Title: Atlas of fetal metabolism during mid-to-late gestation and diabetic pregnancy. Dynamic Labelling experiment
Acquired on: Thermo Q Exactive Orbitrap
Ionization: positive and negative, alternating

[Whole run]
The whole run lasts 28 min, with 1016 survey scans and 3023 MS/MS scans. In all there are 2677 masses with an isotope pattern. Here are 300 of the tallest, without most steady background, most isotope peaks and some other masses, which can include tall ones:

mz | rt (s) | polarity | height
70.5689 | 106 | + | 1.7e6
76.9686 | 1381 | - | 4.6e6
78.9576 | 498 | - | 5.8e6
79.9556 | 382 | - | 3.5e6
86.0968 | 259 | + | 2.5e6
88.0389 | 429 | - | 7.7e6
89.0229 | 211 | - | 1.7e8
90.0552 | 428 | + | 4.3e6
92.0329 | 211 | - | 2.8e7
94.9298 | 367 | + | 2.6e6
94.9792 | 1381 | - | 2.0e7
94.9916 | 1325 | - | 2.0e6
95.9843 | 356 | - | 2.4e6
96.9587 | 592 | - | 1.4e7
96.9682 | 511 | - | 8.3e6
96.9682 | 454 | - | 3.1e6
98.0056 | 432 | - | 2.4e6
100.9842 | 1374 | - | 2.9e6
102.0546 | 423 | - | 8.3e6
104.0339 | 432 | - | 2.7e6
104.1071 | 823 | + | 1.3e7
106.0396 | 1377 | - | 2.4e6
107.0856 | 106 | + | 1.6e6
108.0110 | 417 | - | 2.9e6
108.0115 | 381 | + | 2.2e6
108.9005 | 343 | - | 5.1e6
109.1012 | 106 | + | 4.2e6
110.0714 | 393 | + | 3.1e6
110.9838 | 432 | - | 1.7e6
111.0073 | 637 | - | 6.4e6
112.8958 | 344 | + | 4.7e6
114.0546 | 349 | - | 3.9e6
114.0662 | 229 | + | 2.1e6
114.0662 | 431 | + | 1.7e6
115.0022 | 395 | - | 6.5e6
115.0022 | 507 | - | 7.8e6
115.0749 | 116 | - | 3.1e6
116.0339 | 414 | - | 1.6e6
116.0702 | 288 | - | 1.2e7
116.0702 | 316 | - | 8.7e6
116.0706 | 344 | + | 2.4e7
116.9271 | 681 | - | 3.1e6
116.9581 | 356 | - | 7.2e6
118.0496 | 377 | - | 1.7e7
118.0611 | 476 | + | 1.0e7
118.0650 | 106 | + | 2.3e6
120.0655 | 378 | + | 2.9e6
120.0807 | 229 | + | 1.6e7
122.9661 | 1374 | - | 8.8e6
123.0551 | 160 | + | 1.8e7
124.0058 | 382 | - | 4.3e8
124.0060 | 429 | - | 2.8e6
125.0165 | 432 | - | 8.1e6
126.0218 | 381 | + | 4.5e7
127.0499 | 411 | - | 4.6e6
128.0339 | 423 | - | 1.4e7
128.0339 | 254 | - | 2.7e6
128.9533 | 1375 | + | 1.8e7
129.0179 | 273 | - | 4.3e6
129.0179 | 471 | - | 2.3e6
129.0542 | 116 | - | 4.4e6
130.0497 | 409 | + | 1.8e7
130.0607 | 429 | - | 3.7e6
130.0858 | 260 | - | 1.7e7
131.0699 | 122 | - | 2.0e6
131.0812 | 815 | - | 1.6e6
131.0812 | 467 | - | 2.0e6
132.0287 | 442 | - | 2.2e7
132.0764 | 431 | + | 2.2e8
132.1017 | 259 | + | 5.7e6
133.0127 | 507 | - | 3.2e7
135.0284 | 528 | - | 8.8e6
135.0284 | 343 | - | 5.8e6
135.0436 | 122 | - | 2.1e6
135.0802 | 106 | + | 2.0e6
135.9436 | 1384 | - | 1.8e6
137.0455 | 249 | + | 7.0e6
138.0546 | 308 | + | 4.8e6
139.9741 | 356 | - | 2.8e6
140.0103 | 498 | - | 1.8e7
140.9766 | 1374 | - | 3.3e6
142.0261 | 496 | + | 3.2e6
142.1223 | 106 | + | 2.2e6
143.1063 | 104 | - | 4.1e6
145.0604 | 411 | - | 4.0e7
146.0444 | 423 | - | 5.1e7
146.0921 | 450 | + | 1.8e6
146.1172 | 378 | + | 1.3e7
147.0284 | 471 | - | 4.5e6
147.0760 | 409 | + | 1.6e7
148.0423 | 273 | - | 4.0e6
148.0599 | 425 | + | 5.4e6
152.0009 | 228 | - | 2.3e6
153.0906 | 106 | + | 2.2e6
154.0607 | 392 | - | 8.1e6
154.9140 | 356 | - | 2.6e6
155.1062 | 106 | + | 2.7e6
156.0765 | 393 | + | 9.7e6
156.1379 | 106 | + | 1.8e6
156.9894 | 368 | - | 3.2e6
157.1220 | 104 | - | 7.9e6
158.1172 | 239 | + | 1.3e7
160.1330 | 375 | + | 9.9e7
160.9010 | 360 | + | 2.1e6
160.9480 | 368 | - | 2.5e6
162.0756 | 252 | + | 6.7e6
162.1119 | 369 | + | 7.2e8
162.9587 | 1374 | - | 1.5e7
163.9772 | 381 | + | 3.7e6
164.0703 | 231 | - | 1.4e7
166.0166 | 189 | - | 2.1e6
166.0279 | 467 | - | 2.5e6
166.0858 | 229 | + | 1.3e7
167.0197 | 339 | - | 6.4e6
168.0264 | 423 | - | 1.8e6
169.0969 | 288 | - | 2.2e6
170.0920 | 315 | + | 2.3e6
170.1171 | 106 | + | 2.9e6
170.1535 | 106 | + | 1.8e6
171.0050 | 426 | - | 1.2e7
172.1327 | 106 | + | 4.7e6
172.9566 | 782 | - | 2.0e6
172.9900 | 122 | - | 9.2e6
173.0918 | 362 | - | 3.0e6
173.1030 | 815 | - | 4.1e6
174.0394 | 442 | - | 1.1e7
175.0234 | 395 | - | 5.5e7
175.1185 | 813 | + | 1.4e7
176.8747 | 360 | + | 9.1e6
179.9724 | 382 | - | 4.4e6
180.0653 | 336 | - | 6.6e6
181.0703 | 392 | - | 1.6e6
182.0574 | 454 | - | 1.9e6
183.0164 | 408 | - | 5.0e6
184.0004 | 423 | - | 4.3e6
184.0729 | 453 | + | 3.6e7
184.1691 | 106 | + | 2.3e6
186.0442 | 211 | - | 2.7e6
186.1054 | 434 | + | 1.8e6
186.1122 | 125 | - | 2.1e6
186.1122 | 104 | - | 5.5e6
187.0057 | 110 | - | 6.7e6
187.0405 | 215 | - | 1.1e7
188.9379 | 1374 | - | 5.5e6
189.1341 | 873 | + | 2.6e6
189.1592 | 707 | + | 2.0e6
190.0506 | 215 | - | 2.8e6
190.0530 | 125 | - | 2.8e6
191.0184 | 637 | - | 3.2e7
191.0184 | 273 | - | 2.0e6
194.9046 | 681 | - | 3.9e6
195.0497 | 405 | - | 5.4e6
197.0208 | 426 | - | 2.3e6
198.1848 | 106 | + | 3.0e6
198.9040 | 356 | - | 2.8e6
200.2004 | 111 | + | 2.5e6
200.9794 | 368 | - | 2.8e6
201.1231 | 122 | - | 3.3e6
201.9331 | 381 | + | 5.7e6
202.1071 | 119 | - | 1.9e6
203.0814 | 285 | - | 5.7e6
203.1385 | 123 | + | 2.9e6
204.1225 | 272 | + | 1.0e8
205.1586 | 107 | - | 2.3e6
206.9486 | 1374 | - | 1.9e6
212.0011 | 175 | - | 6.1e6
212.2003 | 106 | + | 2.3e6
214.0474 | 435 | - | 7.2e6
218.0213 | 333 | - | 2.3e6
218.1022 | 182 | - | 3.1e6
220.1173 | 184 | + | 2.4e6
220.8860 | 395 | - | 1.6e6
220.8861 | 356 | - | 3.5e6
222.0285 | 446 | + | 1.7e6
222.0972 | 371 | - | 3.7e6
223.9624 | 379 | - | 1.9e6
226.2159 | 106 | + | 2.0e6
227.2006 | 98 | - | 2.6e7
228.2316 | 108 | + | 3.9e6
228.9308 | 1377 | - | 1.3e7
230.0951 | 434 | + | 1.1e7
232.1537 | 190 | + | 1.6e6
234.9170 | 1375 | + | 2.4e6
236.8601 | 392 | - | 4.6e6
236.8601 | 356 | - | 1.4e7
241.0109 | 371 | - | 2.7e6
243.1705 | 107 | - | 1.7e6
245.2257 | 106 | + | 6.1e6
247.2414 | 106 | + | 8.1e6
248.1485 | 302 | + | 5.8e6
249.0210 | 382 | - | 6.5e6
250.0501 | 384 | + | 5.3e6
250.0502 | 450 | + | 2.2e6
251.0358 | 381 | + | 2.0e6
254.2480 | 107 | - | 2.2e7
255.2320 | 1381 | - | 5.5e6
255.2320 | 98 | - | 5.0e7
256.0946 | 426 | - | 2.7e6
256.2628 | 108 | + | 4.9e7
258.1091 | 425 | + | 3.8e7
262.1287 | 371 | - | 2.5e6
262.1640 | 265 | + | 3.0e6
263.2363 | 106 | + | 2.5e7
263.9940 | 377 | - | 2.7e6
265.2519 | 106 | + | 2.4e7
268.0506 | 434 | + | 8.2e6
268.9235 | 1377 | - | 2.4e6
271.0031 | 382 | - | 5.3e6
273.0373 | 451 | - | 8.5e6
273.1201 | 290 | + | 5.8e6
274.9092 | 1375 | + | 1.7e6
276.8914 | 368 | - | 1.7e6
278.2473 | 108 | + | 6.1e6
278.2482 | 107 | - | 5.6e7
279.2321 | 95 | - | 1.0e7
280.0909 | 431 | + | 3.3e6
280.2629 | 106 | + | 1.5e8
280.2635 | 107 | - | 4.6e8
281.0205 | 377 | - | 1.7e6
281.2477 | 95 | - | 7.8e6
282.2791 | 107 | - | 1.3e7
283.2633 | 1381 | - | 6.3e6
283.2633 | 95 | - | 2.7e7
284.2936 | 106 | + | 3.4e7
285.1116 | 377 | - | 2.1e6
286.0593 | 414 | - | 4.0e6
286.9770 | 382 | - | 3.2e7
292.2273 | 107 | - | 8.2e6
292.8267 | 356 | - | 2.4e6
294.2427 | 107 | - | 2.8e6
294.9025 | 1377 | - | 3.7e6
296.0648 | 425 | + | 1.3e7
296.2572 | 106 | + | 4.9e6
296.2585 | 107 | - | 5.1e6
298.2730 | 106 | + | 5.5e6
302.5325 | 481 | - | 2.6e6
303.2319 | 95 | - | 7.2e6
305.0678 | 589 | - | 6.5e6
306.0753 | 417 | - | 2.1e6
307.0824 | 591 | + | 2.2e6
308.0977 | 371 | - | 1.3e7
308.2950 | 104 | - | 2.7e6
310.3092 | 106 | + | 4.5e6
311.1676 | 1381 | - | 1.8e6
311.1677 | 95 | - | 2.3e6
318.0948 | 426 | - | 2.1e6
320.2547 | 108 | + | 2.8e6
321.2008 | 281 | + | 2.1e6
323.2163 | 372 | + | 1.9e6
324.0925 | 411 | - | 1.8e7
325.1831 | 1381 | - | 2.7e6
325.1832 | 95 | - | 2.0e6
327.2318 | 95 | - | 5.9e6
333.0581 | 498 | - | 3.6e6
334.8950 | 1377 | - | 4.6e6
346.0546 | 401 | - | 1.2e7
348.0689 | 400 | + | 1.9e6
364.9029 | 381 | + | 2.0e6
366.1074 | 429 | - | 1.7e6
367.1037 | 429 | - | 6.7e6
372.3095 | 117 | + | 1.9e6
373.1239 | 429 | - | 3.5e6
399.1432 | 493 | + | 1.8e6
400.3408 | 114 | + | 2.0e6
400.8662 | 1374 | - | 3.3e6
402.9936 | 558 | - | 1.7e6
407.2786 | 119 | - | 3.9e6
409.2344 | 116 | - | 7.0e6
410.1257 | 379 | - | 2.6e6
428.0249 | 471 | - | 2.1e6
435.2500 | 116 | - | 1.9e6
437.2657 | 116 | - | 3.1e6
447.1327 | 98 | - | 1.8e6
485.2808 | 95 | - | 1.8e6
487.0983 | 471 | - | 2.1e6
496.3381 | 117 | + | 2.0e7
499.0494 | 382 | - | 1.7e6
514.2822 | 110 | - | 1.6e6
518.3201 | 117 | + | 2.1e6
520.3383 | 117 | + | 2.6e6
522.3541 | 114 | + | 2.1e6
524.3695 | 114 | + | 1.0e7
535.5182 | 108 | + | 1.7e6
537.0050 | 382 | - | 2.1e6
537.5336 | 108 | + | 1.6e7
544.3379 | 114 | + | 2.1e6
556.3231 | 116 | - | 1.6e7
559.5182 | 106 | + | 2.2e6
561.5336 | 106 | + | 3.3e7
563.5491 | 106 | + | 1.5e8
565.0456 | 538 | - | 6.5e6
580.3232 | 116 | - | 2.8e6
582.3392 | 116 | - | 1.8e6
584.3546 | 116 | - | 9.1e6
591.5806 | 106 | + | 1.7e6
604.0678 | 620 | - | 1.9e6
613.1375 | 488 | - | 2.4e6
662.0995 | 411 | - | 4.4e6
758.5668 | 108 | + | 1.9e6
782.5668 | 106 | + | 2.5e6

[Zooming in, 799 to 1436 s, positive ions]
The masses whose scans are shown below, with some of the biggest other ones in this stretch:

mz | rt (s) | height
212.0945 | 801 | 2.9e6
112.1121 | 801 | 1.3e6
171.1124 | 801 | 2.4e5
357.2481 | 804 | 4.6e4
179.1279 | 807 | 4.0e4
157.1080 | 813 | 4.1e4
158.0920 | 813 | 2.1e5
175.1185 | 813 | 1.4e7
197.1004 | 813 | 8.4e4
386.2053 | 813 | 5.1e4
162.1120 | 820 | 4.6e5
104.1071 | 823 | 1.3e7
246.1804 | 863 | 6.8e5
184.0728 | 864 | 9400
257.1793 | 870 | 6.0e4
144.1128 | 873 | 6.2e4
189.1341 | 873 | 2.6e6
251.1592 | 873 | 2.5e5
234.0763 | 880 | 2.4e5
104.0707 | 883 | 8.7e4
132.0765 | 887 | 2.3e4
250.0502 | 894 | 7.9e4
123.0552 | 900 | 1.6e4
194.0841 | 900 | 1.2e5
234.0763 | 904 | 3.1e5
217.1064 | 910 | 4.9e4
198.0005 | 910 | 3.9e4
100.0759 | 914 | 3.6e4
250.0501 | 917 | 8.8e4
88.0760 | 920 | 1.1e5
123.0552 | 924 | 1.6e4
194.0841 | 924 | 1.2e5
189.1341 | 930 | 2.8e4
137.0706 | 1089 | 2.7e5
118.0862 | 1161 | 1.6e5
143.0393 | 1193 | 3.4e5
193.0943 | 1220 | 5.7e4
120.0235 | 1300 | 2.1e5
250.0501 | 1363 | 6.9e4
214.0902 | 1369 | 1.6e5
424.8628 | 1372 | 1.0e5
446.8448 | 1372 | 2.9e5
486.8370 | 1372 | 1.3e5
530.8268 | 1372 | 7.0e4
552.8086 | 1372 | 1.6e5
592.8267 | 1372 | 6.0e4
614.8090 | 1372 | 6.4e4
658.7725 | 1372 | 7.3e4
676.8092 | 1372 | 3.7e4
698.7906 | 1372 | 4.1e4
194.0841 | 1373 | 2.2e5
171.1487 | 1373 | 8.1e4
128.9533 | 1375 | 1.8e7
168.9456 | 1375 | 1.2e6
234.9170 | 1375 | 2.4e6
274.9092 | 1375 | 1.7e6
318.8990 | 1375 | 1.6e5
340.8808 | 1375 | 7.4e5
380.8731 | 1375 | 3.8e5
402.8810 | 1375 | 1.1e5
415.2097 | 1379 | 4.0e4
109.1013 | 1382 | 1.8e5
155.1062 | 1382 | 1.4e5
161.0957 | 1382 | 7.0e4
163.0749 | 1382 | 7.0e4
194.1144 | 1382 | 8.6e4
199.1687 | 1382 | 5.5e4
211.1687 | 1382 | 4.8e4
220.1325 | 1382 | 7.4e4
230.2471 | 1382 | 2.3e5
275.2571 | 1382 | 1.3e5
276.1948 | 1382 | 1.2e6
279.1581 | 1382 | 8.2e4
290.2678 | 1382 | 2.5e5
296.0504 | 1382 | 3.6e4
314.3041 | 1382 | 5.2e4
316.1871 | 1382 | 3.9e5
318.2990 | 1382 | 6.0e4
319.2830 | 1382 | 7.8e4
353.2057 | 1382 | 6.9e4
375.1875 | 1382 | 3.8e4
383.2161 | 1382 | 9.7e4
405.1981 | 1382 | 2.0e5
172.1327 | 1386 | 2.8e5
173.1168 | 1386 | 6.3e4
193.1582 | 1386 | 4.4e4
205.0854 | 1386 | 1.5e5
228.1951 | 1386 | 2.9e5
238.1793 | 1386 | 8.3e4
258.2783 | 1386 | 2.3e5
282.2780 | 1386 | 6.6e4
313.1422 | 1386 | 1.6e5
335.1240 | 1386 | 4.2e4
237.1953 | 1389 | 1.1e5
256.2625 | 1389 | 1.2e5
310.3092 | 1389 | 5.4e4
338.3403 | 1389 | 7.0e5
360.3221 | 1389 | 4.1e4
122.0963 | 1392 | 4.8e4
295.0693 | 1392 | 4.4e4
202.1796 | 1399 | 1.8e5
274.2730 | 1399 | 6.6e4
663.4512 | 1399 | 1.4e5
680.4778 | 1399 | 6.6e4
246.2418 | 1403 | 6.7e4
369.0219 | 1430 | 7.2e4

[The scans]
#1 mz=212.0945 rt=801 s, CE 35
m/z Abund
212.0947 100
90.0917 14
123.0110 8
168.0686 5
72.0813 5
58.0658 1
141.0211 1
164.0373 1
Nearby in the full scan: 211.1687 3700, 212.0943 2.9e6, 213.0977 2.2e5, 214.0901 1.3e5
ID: The ion is C7H18NO4S+. (p = 1.00). Class: Organic sulfonic acids and derivatives.
Assigned peaks: 212.0947 C7H18NO4S+ precursor | 168.0686 C5H14NO3S+ loss of C2H4O | 164.0373 C5H10NO3S+ | 141.0211 C3H9O4S+ loss of C4H9N | 123.0110 C3H7O3S+ loss of C4H11NO | 90.0917 C4H12NO+ | 72.0813 C4H10N+ | 58.0658 C3H8N+

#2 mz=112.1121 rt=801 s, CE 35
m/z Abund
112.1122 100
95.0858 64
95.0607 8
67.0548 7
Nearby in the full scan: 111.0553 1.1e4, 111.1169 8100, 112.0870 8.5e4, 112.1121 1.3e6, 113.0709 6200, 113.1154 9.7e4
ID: The ion is C7H14N+. (p = 1.00).
Assigned peaks: 112.1122 C7H14N+ precursor | 95.0858 C7H11+ loss of NH3 | 67.0548 C5H7+ loss of C2H7N

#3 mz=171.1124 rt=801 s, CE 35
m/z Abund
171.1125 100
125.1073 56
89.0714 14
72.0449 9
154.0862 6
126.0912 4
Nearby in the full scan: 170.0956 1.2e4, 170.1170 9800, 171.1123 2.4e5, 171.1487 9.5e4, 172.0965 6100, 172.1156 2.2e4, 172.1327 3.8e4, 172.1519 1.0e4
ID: The ion is C8H15N2O2+. (p = 0.99).
Assigned peaks: 171.1125 C8H15N2O2+ precursor | 154.0862 C8H12NO2+ loss of NH3 | 126.0912 C7H12NO+ loss of CH3NO | 125.1073 C7H13N2+ loss of CH2O2 | 89.0714 C3H9N2O+ loss of C5H6O | 72.0449 C3H6NO+ loss of C5H9NO

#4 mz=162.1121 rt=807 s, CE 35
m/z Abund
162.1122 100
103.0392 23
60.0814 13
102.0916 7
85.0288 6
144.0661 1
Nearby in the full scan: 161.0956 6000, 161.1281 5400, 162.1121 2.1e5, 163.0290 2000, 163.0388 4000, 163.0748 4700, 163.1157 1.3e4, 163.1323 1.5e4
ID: The ion is C7H16NO3+. (p = 1.00).
Assigned peaks: 162.1122 C7H16NO3+ precursor | 103.0392 C4H7O3+ loss of C3H9N | 102.0916 C5H12NO+ loss of C2H4O2 | 85.0288 C4H5O2+ | 60.0814 C3H10N+

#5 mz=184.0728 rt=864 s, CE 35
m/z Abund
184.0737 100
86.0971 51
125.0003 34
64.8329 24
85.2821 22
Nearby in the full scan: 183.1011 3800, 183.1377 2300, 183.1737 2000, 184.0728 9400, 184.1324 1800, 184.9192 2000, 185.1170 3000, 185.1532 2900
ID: The ion is C5H15NO4P+. (p = 0.95).
Assigned peaks: 184.0737 C5H15NO4P+ precursor | 125.0003 C2H6O4P+ loss of C3H9N | 86.0971 C5H12N+ loss of H3PO4

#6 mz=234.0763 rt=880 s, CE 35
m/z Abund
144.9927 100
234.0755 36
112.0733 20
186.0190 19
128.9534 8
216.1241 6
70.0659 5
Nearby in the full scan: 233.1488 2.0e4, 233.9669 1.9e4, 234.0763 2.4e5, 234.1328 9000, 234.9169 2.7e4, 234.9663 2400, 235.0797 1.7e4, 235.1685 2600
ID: [M+Na]+ of C7H17NO4S; best candidate, uncertain: C[N+](C)(CCO)CCCS(=O)(=O)[O-]. (p = 0.51). Class: Organic sulfonic acids and derivatives.
Candidates for C7H17NO4S [M+Na]+, with the chance of each: 51% C[N+](C)(CCO)CCCS(=O)(=O)[O-] | 49% other
Assigned peaks: 234.0755 C7H17NNaO4S+ precursor | 144.9927 C3H6NaO3S+ loss of C4H11NO | 112.0733 C4H11NNaO+ | 70.0659 C4H8N+

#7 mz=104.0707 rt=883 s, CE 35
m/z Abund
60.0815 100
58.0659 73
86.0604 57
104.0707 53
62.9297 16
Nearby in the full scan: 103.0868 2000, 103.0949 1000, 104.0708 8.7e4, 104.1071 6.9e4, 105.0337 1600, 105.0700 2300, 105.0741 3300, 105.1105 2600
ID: Ion C4H10NO2+, likely [M+H]+ of C4H9NO2; structure open. (p = 0.77).
Candidates for C4H6O2 [M+NH4]+, with the chance of each: 13% gamma-Butyrolactone, O=C1CCCO1 | 87% other
Assigned peaks: 104.0707 C4H10NO2+ precursor | 86.0604 C4H8NO+ loss of H2O | 60.0815 C3H10N+ loss of CO2 | 58.0659 C3H8N+ loss of CH2O2

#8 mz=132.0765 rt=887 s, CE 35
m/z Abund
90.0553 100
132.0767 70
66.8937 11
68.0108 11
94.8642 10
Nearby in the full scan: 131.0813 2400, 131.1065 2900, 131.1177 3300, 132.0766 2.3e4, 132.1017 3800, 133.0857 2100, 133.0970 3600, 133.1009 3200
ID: Ion C4H10N3O2+, likely [M+H]+ of C4H9N3O2; structure open. (p = 0.77). Class: Carboxylic acids and derivatives.
Candidates for C4H9N3O2 [M+H]+, with the chance of each: 34% Creatine, CN(CC(=O)O)C(=N)N | 6% 2-carbamimidamidopropanoic acid, CC(NC(=N)N)C(=O)O | 60% other
Assigned peaks: 132.0767 C4H10N3O2+ precursor | 90.0553 C3H8NO2+ loss of CH2N2

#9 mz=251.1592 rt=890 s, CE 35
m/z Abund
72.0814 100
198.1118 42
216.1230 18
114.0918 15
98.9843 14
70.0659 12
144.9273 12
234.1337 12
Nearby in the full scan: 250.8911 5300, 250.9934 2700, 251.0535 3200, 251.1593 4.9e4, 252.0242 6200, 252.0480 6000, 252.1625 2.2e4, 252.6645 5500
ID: Losses from the precursor: NH3 to 234.1337, H2O + NH3 to 216.1230. Low-mass fragments fit 114.0918 C6H12NO+, 72.0814 C4H10N+, 70.0659 C4H8N+.

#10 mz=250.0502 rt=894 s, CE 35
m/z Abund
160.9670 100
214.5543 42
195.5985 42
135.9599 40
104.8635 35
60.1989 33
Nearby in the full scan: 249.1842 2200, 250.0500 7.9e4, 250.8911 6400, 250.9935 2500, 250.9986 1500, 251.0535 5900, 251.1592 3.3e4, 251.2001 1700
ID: The ion is C7H17KNO4S+. This ion alone may not settle the call. Some main peaks are unassigned, so the spectrum may be mixed.

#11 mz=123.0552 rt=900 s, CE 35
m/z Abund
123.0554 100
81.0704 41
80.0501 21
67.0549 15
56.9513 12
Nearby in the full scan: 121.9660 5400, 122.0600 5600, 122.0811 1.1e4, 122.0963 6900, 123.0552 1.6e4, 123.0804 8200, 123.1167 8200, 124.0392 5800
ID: Ion formula probably C6H7N2O+. The spectrum may be mixed.

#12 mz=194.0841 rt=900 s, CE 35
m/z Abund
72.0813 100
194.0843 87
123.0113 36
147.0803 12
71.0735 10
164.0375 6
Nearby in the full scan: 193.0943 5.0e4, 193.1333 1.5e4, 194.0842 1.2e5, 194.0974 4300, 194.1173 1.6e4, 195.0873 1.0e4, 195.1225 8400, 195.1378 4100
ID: Ion formula probably C7H16NO3S+. (p = 0.77).
Assigned peaks: 194.0843 C7H16NO3S+ precursor | 164.0375 C5H10NO3S+ loss of C2H6 | 123.0113 C3H7O3S+ loss of C4H9N | 72.0813 C4H10N+

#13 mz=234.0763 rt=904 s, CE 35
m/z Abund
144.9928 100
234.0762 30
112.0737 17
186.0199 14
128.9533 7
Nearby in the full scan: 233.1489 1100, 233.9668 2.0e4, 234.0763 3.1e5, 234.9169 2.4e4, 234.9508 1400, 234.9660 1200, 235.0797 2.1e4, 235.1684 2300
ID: [M+Na]+ of C7H17NO4S; best candidate, uncertain: C[N+](C)(CCO)CCCS(=O)(=O)[O-]. (p = 0.52). Class: Organic sulfonic acids and derivatives.
Candidates for C7H17NO4S [M+Na]+, with the chance of each: 52% C[N+](C)(CCO)CCCS(=O)(=O)[O-] | 48% other
Assigned peaks: 234.0762 C7H17NNaO4S+ precursor | 144.9928 C3H6NaO3S+ loss of C4H11NO | 112.0737 C4H11NNaO+

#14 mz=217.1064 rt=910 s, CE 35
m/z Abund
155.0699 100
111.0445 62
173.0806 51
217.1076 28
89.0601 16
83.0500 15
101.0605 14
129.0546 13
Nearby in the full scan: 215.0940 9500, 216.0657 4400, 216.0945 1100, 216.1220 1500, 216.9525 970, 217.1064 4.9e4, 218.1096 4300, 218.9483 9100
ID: Ion C10H17O5+, likely [M+H]+ of C10H16O5; structure open. (p = 0.80).
Assigned peaks: 217.1076 C10H17O5+ precursor | 173.0806 C8H13O4+ loss of C2H4O | 155.0699 C8H11O3+ loss of C2H6O2 | 129.0546 C6H9O3+ loss of C4H8O2 | 111.0445 C6H7O2+ | 101.0605 C5H9O2+ | 89.0601 C4H9O2+ | 83.0500 C5H7O+

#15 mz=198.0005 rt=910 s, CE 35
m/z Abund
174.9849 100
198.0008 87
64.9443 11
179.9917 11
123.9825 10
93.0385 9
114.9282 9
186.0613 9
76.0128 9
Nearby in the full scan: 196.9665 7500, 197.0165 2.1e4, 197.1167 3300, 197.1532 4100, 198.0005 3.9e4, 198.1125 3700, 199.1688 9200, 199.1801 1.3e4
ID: Likely inorganic or metal-containing ion. (p = 0.65)

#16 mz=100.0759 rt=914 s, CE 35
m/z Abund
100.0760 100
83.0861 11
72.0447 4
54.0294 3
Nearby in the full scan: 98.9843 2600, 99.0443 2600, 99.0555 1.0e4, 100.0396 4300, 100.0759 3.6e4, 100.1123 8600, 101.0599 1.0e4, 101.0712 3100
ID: The ion is C5H10NO+. A better scan would help confirm this.

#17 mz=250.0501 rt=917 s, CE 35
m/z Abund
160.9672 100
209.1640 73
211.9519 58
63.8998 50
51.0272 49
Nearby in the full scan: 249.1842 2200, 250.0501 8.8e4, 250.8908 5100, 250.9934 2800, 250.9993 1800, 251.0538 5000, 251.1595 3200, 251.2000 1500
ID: The ion is C7H17KNO4S+. This ion alone may not settle the call. Some main peaks are unassigned, so the spectrum may be mixed.

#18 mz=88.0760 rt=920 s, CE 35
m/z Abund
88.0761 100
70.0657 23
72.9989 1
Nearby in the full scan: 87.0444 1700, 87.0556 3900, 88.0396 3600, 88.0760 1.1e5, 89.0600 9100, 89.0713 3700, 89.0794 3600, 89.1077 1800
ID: The ion is C4H10NO+. (p = 0.92).
Candidates, with the chance of each: 28% Diethanolamine, OCCNCCO as [M+H-H2O]+ | 5% 1,2-dimethylaziridin-2-ol, CN1CC1(C)O as [M+H]+ | 4% 2-(1-Aziridinyl)ethanol, OCCN1CC1 as [M+H]+ | 63% other
Assigned peaks: 88.0761 C4H10NO+ precursor | 70.0657 C4H8N+ loss of H2O

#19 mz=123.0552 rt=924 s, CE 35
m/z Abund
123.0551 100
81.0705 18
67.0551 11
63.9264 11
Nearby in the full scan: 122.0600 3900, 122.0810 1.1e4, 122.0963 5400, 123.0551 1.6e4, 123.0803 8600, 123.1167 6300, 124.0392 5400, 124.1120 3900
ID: The ion is C6H7N2O+. A better scan would help confirm this. The spectrum may be mixed.

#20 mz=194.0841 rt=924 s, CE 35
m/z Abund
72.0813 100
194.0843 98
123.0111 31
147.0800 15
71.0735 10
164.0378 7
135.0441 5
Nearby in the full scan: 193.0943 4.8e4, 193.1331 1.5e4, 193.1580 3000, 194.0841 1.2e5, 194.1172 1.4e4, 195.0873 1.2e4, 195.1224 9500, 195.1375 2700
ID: Ion formula probably C7H16NO3S+. (p = 0.77).
Assigned peaks: 194.0843 C7H16NO3S+ precursor | 164.0378 C5H10NO3S+ loss of C2H6 | 123.0111 C3H7O3S+ loss of C4H9N | 72.0813 C4H10N+

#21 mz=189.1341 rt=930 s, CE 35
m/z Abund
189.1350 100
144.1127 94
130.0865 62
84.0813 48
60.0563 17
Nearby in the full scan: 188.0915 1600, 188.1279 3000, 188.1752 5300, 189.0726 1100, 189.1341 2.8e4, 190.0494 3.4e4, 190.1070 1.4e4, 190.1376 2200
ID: The ion is C7H17N4O2+. (p = 1.00). Class: Carboxylic acids and derivatives.
Assigned peaks: 189.1350 C7H17N4O2+ precursor | 144.1127 C6H14N3O+ loss of CH3NO | 130.0865 C6H12NO2+ loss of CH5N3 | 84.0813 C5H10N+

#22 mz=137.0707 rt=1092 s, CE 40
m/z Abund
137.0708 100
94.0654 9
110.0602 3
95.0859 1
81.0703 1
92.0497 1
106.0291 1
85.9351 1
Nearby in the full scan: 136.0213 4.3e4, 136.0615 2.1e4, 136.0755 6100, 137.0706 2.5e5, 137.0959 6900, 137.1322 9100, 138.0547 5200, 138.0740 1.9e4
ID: The ion is C7H9N2O+. (p = 1.00). Class: Pyridines and derivatives.
Assigned peaks: 137.0708 C7H9N2O+ precursor | 110.0602 C6H8NO+ loss of HCN | 106.0291 C6H4NO+ loss of CH5N | 94.0654 C6H8N+ loss of HNCO | 92.0497 C6H6N+ loss of CH3NO | 81.0703 C6H9+ loss of CN2O

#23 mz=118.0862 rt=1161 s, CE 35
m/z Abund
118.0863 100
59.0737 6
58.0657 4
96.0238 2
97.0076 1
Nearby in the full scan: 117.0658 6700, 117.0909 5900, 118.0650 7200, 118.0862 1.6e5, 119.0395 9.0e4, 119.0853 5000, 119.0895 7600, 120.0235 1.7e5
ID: The ion is C5H12NO2+. (p = 1.00).
Assigned peaks: 118.0863 C5H12NO2+ precursor | 58.0657 C3H8N+ loss of C2H4O2

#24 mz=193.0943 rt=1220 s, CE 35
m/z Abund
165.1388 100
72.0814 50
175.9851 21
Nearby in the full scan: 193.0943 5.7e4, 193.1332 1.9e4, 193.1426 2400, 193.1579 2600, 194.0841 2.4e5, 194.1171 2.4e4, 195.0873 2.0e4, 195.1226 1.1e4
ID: The ion is C8H14N2NaO2+. This ion alone may not settle the call.

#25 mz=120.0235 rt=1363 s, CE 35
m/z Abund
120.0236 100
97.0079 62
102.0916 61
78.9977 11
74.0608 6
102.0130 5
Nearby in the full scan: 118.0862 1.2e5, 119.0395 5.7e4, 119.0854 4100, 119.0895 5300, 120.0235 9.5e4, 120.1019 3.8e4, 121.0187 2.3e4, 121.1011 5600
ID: No confident match or formula.

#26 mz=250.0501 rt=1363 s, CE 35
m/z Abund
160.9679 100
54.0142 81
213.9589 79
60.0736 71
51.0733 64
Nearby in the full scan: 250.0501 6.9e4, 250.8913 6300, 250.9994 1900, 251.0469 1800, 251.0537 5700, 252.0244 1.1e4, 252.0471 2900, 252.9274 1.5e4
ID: The ion is C7H17KNO4S+. This ion alone may not settle the call. Some main peaks are unassigned, so the spectrum may be mixed.

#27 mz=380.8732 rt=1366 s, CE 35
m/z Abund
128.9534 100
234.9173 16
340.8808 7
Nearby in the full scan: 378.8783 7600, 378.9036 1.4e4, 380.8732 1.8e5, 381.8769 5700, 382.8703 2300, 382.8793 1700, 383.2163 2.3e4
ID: Likely inorganic or metal-containing ion. (p = 0.80)

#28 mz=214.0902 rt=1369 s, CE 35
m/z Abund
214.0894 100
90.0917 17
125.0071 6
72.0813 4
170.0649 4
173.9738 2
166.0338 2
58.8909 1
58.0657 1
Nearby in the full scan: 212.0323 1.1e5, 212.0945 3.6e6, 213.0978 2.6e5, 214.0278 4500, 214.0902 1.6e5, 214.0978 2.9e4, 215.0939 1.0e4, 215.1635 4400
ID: Ion formula probably C7H18NO4S+. What was isolated is the M+2 isotope of that ion. (p = 0.72)

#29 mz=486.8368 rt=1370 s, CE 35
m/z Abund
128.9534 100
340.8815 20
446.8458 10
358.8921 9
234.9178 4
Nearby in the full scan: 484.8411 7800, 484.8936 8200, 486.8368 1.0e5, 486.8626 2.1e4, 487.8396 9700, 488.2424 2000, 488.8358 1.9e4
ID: Likely inorganic or metal-containing ion. (p = 0.80)

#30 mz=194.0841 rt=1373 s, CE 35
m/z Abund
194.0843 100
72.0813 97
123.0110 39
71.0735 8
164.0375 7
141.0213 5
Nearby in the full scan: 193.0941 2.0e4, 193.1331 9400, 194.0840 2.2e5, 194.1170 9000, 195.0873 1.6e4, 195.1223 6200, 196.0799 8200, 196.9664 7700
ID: Ion formula probably C7H16NO3S+. (p = 0.77).
Assigned peaks: 194.0843 C7H16NO3S+ precursor | 164.0375 C5H10NO3S+ loss of C2H6 | 123.0110 C3H7O3S+ loss of C4H9N | 72.0813 C4H10N+

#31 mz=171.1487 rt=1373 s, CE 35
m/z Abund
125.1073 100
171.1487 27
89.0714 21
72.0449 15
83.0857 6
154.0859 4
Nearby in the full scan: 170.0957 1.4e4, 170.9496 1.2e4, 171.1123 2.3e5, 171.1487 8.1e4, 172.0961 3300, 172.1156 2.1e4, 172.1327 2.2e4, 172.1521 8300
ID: Ion C9H19N2O+, likely [M+H]+ of C9H18N2O; structure open. (p = 0.82) The spectrum may be mixed.
Assigned peaks: 171.1487 C9H19N2O+ precursor | 125.1073 C7H13N2+ loss of C2H6O | 89.0714 C3H9N2O+ loss of C6H10 | 83.0857 C6H11+ loss of C3H8N2O | 72.0449 C3H6NO+ loss of C6H13N

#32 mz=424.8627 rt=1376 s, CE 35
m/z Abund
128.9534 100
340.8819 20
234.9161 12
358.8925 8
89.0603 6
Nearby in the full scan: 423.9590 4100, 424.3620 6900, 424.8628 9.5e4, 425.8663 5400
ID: Likely inorganic or metal-containing ion. (p = 0.80)

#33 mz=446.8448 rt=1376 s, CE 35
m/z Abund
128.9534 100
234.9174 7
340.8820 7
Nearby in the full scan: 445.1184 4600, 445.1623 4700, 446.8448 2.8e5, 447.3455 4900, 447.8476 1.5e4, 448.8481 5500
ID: Likely inorganic or metal-containing ion. (p = 0.80)

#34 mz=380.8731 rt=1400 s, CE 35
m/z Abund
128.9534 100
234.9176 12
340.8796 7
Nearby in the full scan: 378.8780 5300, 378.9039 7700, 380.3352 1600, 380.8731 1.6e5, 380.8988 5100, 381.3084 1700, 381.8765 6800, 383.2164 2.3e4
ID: Likely inorganic or metal-containing ion. (p = 0.80)

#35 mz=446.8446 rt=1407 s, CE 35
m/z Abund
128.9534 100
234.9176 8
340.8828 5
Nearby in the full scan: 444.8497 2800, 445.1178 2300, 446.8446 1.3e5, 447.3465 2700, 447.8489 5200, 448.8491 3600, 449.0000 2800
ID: Likely inorganic or metal-containing ion. (p = 0.80)

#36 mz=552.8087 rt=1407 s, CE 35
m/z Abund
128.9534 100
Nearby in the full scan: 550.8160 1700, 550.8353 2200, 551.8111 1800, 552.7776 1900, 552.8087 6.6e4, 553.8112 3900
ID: Likely inorganic or metal-containing ion. (p = 0.65)

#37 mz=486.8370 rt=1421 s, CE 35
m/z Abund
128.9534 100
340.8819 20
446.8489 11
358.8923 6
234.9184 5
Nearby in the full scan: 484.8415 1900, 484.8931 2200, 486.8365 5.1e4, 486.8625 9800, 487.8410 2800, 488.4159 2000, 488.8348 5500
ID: Likely inorganic or metal-containing ion. (p = 0.80)

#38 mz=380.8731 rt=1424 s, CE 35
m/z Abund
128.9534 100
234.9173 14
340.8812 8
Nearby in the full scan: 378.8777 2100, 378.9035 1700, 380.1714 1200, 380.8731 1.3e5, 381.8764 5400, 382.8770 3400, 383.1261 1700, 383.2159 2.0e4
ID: Likely inorganic or metal-containing ion. (p = 0.80)

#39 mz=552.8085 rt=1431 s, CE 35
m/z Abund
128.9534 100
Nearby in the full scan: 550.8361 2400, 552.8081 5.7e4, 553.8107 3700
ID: Likely inorganic or metal-containing ion. (p = 0.65)

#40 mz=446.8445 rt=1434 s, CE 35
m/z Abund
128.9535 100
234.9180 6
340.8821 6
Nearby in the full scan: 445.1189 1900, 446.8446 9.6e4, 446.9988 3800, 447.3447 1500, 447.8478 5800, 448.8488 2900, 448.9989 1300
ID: Likely inorganic or metal-containing ion. (p = 0.80)

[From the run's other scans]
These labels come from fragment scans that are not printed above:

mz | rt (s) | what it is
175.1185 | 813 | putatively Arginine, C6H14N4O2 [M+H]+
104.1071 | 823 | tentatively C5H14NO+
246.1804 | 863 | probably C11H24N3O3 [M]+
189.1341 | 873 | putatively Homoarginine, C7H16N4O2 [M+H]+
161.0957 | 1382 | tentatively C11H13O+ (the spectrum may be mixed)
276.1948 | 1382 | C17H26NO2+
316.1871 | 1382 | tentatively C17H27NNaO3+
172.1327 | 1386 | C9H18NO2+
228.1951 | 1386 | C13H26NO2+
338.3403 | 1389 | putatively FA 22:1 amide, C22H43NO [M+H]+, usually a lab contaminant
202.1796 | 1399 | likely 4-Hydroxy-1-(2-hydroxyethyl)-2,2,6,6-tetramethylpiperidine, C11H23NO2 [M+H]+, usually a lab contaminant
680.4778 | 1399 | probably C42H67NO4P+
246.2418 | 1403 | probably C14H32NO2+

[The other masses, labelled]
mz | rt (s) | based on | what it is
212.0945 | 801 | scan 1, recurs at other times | C7H18NO4S+ (perhaps background, or a peak's tail)
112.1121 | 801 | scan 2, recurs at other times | C7H14N+ (perhaps background, or a peak's tail)
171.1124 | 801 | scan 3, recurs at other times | C8H15N2O2+ (perhaps background, or a peak's tail)
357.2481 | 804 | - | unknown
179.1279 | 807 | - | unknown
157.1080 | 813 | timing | probably [M+H-H2O]+ of the molecule that gives 175.1185 (putatively Arginine)
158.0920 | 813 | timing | probably [M+H-NH3]+ of the molecule that gives 175.1185 (putatively Arginine)
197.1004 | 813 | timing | probably [M+Na]+ of the molecule that gives 175.1185 (putatively Arginine)
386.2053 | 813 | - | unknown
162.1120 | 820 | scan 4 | C7H16NO3+
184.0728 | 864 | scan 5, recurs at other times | C5H15NO4P+ (perhaps background, or a peak's tail)
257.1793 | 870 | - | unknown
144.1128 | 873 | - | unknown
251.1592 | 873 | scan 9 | unknown
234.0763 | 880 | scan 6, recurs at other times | tentatively C[N+](C)(CCO)CCCS(=O)(=O)[O-], C7H17NO4S [M+Na]+, usually a lab contaminant (perhaps background, or a peak's tail)
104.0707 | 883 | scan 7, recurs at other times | probably C4H9NO2 [M+H]+ (perhaps background, or a peak's tail)
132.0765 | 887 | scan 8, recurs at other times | probably C4H9N3O2 [M+H]+ (perhaps background, or a peak's tail)
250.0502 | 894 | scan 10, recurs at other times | probably C7H17KNO4S+ (the spectrum may be mixed) (perhaps background, or a peak's tail)
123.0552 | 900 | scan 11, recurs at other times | tentatively C6H7N2O+ (the spectrum may be mixed) (perhaps background, or a peak's tail)
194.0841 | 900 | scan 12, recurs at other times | tentatively C7H16NO3S+ (perhaps background, or a peak's tail)
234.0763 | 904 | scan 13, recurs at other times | tentatively C[N+](C)(CCO)CCCS(=O)(=O)[O-], C7H17NO4S [M+Na]+, usually a lab contaminant (perhaps background, or a peak's tail)
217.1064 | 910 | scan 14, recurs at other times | probably C10H16O5 [M+H]+ (perhaps background, or a peak's tail)
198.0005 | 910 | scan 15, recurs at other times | probably an inorganic or metal-containing ion (perhaps background, or a peak's tail)
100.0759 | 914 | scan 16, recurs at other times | probably C5H10NO+ (perhaps background, or a peak's tail)
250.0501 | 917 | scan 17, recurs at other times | probably C7H17KNO4S+ (the spectrum may be mixed) (perhaps background, or a peak's tail)
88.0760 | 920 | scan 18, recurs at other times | C4H10NO+ (perhaps background, or a peak's tail)
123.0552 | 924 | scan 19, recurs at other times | probably C6H7N2O+ (the spectrum may be mixed) (perhaps background, or a peak's tail)
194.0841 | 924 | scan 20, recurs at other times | tentatively C7H16NO3S+ (perhaps background, or a peak's tail)
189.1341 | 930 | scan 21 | C7H17N4O2+
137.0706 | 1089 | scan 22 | C7H9N2O+
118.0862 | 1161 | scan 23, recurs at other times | C5H12NO2+ (perhaps background, or a peak's tail)
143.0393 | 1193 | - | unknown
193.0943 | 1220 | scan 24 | probably C8H14N2NaO2+
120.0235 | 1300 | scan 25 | unknown
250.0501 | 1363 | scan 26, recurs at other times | probably C7H17KNO4S+ (the spectrum may be mixed) (perhaps background, or a peak's tail)
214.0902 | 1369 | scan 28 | perhaps an isotope peak of C7H18NO4S+
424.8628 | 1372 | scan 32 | probably an inorganic or metal-containing ion
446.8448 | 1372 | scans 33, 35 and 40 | probably an inorganic or metal-containing ion
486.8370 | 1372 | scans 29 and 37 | probably an inorganic or metal-containing ion
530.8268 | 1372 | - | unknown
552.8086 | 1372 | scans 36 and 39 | probably an inorganic or metal-containing ion
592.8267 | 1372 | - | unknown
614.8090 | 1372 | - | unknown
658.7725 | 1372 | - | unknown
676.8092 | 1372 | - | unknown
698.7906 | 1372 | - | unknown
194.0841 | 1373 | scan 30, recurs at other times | tentatively C7H16NO3S+ (perhaps background, or a peak's tail)
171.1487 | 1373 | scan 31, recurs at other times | probably C9H18N2O [M+H]+ (the spectrum may be mixed) (perhaps background, or a peak's tail)
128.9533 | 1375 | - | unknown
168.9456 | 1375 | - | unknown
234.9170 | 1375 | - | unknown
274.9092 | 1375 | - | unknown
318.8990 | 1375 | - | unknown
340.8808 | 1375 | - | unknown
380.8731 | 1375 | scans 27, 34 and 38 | probably an inorganic or metal-containing ion
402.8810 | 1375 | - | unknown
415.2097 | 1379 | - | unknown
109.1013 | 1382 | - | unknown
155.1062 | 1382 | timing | probably [M+H-NH3]+ of the molecule that gives 172.1327 (C9H17NO2)
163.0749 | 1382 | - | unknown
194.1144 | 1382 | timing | probably [M+Na]+ of the molecule that gives 172.1327 (C9H17NO2)
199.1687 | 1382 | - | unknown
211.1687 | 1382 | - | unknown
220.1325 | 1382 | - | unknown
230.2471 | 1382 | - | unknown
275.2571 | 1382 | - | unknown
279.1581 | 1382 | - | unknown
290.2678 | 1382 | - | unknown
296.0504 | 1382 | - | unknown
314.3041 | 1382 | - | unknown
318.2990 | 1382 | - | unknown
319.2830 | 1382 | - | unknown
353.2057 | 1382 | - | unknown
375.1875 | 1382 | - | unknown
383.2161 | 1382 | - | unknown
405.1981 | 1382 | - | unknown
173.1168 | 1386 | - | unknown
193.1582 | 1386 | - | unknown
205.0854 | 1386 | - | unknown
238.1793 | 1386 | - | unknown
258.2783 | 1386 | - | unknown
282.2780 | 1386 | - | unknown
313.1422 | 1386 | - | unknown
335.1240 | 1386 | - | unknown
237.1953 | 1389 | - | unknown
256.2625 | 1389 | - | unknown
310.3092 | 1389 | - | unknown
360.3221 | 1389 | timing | probably [M+Na]+ of the molecule that gives 338.3403 (putatively FA 22:1 amide), usually a lab contaminant
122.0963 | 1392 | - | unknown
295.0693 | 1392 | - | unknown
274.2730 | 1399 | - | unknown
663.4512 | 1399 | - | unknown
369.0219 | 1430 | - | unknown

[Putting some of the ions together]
- At 813 s, 4 masses probably come from one molecule, putatively Arginine (C6H14N4O2): 175.1185 [M+H]+, 197.1004 [M+Na]+, 157.1080 [M+H-H2O]+ and 158.0920 [M+H-NH3]+.
- At 1386 s, 3 masses probably come from one molecule, C9H17NO2: 172.1327 [M+H]+, 194.1144 [M+Na]+ and 155.1062 [M+H-NH3]+.
- At 1389 s, 2 masses probably come from one molecule, putatively FA 22:1 amide (C22H43NO), usually a lab contaminant: 338.3403 [M+H]+ and 360.3221 [M+Na]+.